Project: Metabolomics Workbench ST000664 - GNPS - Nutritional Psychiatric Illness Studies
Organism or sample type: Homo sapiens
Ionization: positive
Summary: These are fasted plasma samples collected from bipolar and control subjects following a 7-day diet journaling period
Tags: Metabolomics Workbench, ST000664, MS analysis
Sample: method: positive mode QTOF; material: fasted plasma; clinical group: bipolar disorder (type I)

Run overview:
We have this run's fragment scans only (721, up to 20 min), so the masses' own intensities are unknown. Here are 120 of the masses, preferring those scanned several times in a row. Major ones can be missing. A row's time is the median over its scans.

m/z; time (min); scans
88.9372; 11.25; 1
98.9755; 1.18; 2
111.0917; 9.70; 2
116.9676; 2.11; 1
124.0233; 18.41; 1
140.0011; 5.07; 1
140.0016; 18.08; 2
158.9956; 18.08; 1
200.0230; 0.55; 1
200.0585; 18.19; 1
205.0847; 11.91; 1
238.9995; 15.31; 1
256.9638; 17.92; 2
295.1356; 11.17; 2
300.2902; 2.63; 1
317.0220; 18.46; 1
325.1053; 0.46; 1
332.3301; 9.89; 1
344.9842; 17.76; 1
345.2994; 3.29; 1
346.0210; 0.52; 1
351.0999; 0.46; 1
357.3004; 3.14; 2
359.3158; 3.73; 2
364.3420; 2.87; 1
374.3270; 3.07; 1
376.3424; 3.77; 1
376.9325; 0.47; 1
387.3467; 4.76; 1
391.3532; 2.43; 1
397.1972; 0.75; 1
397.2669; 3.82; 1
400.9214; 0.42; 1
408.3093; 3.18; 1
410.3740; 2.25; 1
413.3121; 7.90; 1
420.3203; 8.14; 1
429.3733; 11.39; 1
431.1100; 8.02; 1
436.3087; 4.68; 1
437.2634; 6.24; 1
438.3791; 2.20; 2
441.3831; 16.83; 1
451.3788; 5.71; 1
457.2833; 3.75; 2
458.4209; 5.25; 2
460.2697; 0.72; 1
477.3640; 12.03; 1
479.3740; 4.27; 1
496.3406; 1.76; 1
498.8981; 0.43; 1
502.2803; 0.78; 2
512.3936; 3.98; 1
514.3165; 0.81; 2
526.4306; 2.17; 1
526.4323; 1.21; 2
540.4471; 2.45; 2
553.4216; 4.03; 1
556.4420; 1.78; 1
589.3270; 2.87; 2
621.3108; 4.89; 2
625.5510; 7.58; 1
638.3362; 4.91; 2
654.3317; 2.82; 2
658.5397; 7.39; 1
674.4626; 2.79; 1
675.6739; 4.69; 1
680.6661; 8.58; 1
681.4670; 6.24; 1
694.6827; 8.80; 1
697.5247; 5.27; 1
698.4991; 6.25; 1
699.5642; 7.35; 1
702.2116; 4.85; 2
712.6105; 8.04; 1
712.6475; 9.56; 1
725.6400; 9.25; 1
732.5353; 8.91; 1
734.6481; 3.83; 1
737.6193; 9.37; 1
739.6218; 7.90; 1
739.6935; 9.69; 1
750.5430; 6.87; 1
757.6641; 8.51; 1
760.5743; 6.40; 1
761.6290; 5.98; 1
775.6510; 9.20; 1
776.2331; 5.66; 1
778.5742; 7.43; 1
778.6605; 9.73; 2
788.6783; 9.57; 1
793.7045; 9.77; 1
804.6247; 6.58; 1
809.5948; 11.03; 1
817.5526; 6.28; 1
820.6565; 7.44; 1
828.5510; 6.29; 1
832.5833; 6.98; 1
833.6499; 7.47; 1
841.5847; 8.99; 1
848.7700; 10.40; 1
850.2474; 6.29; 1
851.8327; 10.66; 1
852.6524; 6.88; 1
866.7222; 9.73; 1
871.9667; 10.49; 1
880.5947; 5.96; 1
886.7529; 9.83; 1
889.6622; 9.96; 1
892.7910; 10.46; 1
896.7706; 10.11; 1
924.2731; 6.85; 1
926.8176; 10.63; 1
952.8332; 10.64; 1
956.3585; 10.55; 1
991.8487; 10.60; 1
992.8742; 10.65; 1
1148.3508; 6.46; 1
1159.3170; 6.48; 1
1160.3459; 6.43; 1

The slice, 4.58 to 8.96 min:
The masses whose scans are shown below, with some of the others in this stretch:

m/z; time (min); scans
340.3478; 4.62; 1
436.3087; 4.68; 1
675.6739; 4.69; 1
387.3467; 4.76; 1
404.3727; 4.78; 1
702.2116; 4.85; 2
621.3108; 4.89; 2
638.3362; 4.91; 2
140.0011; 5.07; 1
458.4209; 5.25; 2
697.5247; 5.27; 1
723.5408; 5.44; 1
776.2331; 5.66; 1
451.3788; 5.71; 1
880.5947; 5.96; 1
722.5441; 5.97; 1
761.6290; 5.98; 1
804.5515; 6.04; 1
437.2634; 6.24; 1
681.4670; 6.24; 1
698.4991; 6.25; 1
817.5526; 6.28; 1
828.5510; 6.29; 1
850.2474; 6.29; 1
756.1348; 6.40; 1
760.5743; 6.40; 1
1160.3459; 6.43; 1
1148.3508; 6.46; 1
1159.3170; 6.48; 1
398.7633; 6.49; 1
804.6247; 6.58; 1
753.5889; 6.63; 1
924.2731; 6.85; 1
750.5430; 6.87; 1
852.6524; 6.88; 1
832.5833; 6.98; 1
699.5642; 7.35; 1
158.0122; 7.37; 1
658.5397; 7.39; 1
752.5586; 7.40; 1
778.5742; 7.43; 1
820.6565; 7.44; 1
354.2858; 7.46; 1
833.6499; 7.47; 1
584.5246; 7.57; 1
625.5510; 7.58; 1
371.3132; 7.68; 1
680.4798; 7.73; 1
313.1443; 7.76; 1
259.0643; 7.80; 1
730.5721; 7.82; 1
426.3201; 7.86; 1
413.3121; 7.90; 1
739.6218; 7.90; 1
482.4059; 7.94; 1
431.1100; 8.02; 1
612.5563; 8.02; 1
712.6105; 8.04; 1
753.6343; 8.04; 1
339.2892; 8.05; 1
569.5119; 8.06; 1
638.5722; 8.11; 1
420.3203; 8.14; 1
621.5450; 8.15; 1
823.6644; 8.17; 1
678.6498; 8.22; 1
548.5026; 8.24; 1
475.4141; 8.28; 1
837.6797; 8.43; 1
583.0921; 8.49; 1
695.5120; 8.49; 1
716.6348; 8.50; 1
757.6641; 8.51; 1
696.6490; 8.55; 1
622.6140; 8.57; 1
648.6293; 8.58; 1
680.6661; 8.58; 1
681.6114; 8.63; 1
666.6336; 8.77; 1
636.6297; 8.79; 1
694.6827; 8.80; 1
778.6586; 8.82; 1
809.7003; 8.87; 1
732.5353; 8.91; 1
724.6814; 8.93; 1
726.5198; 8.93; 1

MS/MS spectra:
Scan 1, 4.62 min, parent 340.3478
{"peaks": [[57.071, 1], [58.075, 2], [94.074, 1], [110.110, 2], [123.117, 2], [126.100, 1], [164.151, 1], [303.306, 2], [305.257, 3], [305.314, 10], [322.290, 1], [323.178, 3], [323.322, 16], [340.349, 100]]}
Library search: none. Formula: undetermined. Losses from the precursor: NH3 to 323.322. Small ions: 123.117 C9H15+.

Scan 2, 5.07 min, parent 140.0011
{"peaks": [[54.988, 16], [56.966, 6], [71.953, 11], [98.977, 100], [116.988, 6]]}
Reads as inorganic or metal-containing ion. Estimated probability 0.80.

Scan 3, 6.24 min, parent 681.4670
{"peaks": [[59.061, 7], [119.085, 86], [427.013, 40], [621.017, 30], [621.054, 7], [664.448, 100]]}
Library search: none. Formula: undetermined. Small ions: 119.085 C9H11+, 59.061 C2H7N2+.

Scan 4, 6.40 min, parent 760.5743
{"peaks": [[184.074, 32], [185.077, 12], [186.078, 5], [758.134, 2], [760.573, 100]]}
Likely the lipid PC 34:2 (C42H80NO8P, [M+H]+). What was isolated is the M+2 isotope of that ion. Estimated probability 0.88.

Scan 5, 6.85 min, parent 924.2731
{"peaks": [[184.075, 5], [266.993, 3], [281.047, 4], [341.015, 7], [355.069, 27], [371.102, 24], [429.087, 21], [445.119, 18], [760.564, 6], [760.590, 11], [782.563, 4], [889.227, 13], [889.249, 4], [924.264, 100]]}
Reads as siloxane background ion. Estimated probability 0.95.

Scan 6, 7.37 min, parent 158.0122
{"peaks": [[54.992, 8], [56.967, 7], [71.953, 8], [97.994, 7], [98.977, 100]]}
Reads as inorganic or metal-containing ion. Estimated probability 0.80.

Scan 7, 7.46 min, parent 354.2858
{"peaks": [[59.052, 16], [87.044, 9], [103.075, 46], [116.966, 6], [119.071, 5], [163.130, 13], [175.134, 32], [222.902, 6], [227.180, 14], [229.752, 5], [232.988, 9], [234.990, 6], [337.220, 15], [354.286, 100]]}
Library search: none. Formula: undetermined. Small ions: 119.071 C5H11O3+, 87.044 C4H7O2+.

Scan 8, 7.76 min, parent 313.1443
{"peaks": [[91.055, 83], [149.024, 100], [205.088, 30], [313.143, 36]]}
[M+H]+ of C19H20O4; probably Benzyl butyl phthalate, CCCCOC(=O)c1ccccc1C(=O)OCc1ccccc1 or a near isomer. Estimated probability 0.81. Likely class: Benzene and substituted derivatives.
Ranked candidates for C19H20O4 [M+H]+:
Benzyl butyl phthalate, CCCCOC(=O)c1ccccc1C(=O)OCc1ccccc1 (45%)
other (55%)
Peak assignments:
91.055 C7H7+
149.024 C8H5O3+
313.143 C19H21O4+ (precursor)

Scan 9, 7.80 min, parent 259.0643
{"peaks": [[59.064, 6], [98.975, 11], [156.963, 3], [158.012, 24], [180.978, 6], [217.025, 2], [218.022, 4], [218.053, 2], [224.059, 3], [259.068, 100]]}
Likely iron adduct ion: FeC13H17NO+. Estimated probability 0.67.

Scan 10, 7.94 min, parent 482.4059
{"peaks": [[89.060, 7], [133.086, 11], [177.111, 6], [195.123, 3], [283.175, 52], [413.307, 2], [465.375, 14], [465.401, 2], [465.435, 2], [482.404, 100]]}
Tentative composition C25H56NO7+. The call may need more than this one scan. Estimated probability 0.63.
Ranked candidates for C25H52O7 [M+NH4]+:
CCCCCCCCCCCCCOCCOCCOCCOCCOCCOCCO (14%)
CCCCCCCCCCCC(C)OCCOCCOCCOCCOCCOCCO (in silico) (5%)
other (81%)
Peak assignments:
195.123 C8H19O5+
283.175 C12H27O7+
482.404 C25H56NO7+ (precursor)

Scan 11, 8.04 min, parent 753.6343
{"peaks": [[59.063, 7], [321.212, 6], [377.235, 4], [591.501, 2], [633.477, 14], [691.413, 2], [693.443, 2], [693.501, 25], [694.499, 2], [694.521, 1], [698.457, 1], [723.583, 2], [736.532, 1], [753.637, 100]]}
Tentative composition C44H85N2O7+. This ion alone may not settle the call.

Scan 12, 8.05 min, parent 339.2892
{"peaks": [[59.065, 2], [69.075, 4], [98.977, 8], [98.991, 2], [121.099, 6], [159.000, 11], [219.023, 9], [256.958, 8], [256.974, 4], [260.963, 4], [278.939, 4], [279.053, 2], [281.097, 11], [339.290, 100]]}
Composition C21H39O3+; not identified further. May be an in-source fragment.

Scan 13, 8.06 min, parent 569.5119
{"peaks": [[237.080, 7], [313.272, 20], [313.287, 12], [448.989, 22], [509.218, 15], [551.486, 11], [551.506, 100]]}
Tentative composition C35H69O5+.
Peak assignments:
551.506 C35H67O4+ loss of H2O

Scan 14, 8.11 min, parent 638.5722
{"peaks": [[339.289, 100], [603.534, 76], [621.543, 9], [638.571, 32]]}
diacylglycerol; DG 18:1_18:1; C39H72O5; [M+NH4]+.
Peak assignments:
339.289 C21H39O3+
603.534 C39H71O4+ loss of H2O + NH3
621.543 C39H73O5+ loss of NH3
638.571 C39H76NO5+ (precursor)

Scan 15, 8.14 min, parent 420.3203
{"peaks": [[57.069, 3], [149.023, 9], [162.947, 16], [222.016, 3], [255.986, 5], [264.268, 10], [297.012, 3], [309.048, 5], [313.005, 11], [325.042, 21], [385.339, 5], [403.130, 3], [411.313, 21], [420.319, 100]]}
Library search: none. Formula: undetermined. Small ions: 57.069 C4H9+.

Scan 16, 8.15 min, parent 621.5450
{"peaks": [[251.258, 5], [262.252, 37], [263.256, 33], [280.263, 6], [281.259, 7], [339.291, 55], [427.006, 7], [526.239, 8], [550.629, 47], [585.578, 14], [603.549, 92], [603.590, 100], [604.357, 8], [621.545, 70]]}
Comes out with scan 14, and together they fit one molecule, C39H72O5, as [M+NH4]+ there and [M+H]+ here. So this ion is probably C39H73O5+.

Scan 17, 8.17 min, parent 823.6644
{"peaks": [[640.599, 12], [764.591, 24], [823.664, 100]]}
Likely the lipid SM 41:1;O2 (C46H93N2O6P, [M+Na]+). Estimated probability 0.87.
Peak assignments:
764.591 C43H84NNaO6P+ loss of C3H9N
823.664 C46H93N2NaO6P+ (precursor)

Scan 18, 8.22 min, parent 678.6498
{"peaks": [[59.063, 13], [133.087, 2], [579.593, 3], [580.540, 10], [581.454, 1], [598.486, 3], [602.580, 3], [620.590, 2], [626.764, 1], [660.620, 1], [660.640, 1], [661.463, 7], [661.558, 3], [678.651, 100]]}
Reads as inorganic or metal-containing ion. This scan alone may not settle the call. Estimated probability 0.78.

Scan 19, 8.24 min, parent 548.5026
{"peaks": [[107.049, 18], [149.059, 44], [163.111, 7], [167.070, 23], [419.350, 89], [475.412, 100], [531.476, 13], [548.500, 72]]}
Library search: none. Formula: undetermined. Losses from the precursor: NH3 to 531.476. Small ions: 107.049 C7H7O+.

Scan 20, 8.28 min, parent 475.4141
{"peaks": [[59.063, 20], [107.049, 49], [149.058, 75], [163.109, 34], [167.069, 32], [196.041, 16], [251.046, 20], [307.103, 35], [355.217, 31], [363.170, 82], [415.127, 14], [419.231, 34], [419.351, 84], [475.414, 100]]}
Composition C31H55O3+; not identified further. This scan alone may not settle the call.

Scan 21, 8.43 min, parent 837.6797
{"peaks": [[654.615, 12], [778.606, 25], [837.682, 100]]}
Likely the lipid SM 42:1;O2 (C47H95N2O6P, [M+Na]+). Estimated probability 0.83.
Peak assignments:
654.615 C42H81NNaO2+
778.606 C44H86NNaO6P+ loss of C3H9N
837.682 C47H95N2NaO6P+ (precursor)

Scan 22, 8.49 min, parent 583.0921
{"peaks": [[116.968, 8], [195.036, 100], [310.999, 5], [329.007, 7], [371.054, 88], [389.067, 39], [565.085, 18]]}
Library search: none. Ranked ion formulas (unconfirmed): C27H24N2O9PS+, score 0.23.

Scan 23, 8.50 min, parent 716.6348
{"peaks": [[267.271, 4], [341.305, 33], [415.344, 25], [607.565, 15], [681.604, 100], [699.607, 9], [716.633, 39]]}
Likely formula C42H82O7 ([M+NH4]+, ion C42H86NO7+). Estimated probability 0.99. Likely class: Glycerolipids.
Ranked candidates for C42H82O7 [M+NH4]+:
CCCCCCCCCCCCCCCCCC(=O)OCC(O)COCC(O)COC(=O)CCCCCCCCCCCCCCCCC (12%)
CCCCCCCCCCCCCCCCCC(=O)OCC(COCC(O)CO)OC(=O)CCCCCCCCCCCCCCCCC (7%)
CCCCCCCCCCCCCCCCCC(=O)OC(CO)COCC(CO)OC(=O)CCCCCCCCCCCCCCCCC (6%)
CCCCCCCCCCCCCCCCCC(=O)OCC(O)COCC(CO)OC(=O)CCCCCCCCCCCCCCCCC (4%)
CCCCCCCCCCCCCCCCCC(=O)OCC(COC(=O)CCCCCCCCCCCCCCCCC)OCC(O)CO (in silico) (3%)
other (68%)
Peak assignments:
341.305 C21H41O3+
415.344 C24H47O5+
607.565 C39H75O4+
681.604 C42H81O6+ loss of H2O + NH3
716.633 C42H86NO7+ (precursor)

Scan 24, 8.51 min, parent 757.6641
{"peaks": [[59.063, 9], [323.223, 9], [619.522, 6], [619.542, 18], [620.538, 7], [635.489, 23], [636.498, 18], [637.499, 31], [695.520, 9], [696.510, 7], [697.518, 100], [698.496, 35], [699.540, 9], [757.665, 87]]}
Tentative composition C44H89N2O7+. This ion alone may not settle the call.

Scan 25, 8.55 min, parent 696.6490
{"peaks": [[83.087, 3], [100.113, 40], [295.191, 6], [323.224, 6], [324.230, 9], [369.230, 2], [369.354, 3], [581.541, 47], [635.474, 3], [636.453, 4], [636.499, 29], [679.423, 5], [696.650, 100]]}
Tentative composition C43H86NO5+. Estimated probability 0.64.
Ranked candidates for C43H85NO5 [M+H]+:
CC(C)CCC(COC(=O)CCCCCCCC(CCCCCCCC(=O)OCC(CCC(C)C)C(C)C)OCCCCN(C)C)C(C)C (12%)
CCCCCCCCCCCCCCCCCC(=O)OCC(COCCN(CC)CC)OC(=O)CCCCCCCCCCCCCCC (in silico) (4%)
other (84%)
Peak assignments:
100.113 C6H14N+
295.191 C17H27O4+
324.230 C19H32O4+•
369.354 C27H45+
696.650 C43H86NO5+ (precursor)

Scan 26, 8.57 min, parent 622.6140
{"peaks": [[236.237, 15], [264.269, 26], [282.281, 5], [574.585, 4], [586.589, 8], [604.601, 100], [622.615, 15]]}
Tentatively the lipid Cer 40:1;O2 (C40H79NO3, [M+H]+). Estimated probability 0.56.
Peak assignments:
236.237 C16H30N+
264.269 C18H34N+
282.281 C18H36NO+
604.601 C40H78NO2+ loss of H2O
622.615 C40H80NO3+ (precursor)

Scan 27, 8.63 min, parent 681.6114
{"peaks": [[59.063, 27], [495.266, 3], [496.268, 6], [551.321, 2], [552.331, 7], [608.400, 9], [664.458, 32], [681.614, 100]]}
Tentative composition C41H81N2O5+. This ion alone may not settle the call.

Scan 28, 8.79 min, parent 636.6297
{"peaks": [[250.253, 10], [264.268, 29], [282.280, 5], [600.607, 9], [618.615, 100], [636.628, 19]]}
Composition C41H82NO3+; not identified further.

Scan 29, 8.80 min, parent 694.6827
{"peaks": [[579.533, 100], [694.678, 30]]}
Reads as inorganic or metal-containing ion. Estimated probability 0.80.

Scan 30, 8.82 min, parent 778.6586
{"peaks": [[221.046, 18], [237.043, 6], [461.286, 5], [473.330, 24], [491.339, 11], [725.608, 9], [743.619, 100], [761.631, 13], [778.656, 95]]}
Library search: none. Formula: undetermined. Losses from the precursor: NH3 to 761.631, H2O + NH3 to 743.619.

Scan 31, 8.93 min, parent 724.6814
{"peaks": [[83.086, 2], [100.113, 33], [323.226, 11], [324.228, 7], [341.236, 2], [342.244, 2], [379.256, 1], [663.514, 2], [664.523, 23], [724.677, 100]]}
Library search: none. Formula: undetermined. Small ions: 100.113 C6H14N+, 83.086 C6H11+.

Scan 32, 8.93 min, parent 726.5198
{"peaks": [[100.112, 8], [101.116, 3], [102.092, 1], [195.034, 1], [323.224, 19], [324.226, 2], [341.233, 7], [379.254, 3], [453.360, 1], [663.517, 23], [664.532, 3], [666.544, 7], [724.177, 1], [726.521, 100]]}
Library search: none. Formula: undetermined. Small ions: 102.092 C5H12NO+, 100.112 C6H14N+.

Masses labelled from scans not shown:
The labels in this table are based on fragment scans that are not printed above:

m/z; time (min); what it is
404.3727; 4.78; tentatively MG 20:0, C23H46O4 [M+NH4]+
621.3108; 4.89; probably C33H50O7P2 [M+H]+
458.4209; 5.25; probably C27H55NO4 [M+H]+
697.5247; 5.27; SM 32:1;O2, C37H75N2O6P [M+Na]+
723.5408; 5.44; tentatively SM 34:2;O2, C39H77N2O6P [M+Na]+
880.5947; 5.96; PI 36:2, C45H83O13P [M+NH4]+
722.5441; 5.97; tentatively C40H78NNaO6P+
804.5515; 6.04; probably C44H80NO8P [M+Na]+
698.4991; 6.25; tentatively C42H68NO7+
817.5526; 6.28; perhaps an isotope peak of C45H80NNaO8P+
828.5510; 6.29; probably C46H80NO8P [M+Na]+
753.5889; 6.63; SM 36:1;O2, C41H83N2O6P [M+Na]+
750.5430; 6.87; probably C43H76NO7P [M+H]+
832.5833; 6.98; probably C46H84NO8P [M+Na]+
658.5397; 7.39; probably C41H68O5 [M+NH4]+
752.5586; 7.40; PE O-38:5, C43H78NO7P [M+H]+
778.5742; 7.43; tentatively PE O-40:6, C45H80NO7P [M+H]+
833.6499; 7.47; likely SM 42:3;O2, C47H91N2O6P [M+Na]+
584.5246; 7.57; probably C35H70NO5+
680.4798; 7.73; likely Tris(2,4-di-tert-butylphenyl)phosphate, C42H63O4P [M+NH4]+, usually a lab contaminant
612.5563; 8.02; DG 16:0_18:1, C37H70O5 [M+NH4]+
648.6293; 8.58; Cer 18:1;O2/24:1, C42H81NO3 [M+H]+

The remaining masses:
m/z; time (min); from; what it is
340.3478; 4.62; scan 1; no label
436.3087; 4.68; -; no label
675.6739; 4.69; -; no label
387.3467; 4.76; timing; probably [M+H]+ of the molecule that gives 404.3727 (tentatively MG 20:0)
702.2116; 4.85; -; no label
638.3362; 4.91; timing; probably [M+NH4]+ of the molecule that gives 621.3108 (C33H50O7P2)
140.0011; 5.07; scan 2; probably an inorganic or metal-containing ion
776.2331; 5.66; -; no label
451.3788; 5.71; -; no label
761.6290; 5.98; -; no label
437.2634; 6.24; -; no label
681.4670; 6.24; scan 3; no label
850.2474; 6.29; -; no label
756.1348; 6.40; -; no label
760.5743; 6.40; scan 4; perhaps an isotope peak of C42H81NO8P+
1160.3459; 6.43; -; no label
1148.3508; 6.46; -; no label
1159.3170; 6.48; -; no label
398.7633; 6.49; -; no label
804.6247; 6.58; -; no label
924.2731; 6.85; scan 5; probably a siloxane background ion
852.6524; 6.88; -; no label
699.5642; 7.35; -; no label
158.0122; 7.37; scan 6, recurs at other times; probably an inorganic or metal-containing ion (perhaps background, or a peak's tail)
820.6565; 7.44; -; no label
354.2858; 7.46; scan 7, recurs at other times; no label (perhaps background, or a peak's tail)
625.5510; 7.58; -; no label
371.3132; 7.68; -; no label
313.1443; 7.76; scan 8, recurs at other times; likely Benzyl butyl phthalate or an isomer, C19H20O4 [M+H]+, usually a lab contaminant (perhaps background, or a peak's tail)
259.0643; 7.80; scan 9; probably an iron adduct ion
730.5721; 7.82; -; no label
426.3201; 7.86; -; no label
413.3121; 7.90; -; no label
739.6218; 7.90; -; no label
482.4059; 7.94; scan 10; tentatively C25H56NO7+
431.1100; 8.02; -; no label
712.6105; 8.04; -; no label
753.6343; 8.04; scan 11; tentatively C44H85N2O7+
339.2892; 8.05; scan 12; probably C21H39O3+
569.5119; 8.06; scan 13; tentatively C35H69O5+
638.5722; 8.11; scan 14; DG 18:1_18:1, C39H72O5 [M+NH4]+
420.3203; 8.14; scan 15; no label
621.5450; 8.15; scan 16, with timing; probably [M+H]+ of the molecule that gives 638.5722 (DG 18:1_18:1)
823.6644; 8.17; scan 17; likely SM 41:1;O2, C46H93N2O6P [M+Na]+
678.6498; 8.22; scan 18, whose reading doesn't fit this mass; no label
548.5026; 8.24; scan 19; no label
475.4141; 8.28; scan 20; probably C31H55O3+
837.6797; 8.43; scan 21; likely SM 42:1;O2, C47H95N2O6P [M+Na]+
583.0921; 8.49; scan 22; no label
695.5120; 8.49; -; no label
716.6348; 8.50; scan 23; probably C42H82O7 [M+NH4]+
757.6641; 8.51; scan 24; tentatively C44H89N2O7+
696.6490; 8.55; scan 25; tentatively C43H86NO5+
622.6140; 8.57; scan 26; tentatively Cer 40:1;O2, C40H79NO3 [M+H]+
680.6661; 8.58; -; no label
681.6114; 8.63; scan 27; tentatively C41H81N2O5+
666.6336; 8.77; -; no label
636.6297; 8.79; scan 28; probably C41H82NO3+
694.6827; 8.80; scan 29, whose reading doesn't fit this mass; no label
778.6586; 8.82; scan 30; no label
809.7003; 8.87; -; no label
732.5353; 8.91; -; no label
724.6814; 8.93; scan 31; no label
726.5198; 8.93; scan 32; no label

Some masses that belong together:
- At 4.78 min, 2 masses probably come from one molecule, tentatively MG 20:0 (C23H46O4): 404.3727 [M+NH4]+ and 387.3467 [M+H]+.
- At 4.89 min, 2 masses probably come from one molecule, C33H50O7P2: 621.3108 [M+H]+ and 638.3362 [M+NH4]+.
- At 8.11 min, 2 masses probably come from one molecule, DG 18:1_18:1 (C39H72O5): 638.5722 [M+NH4]+ and 621.5450 [M+H]+.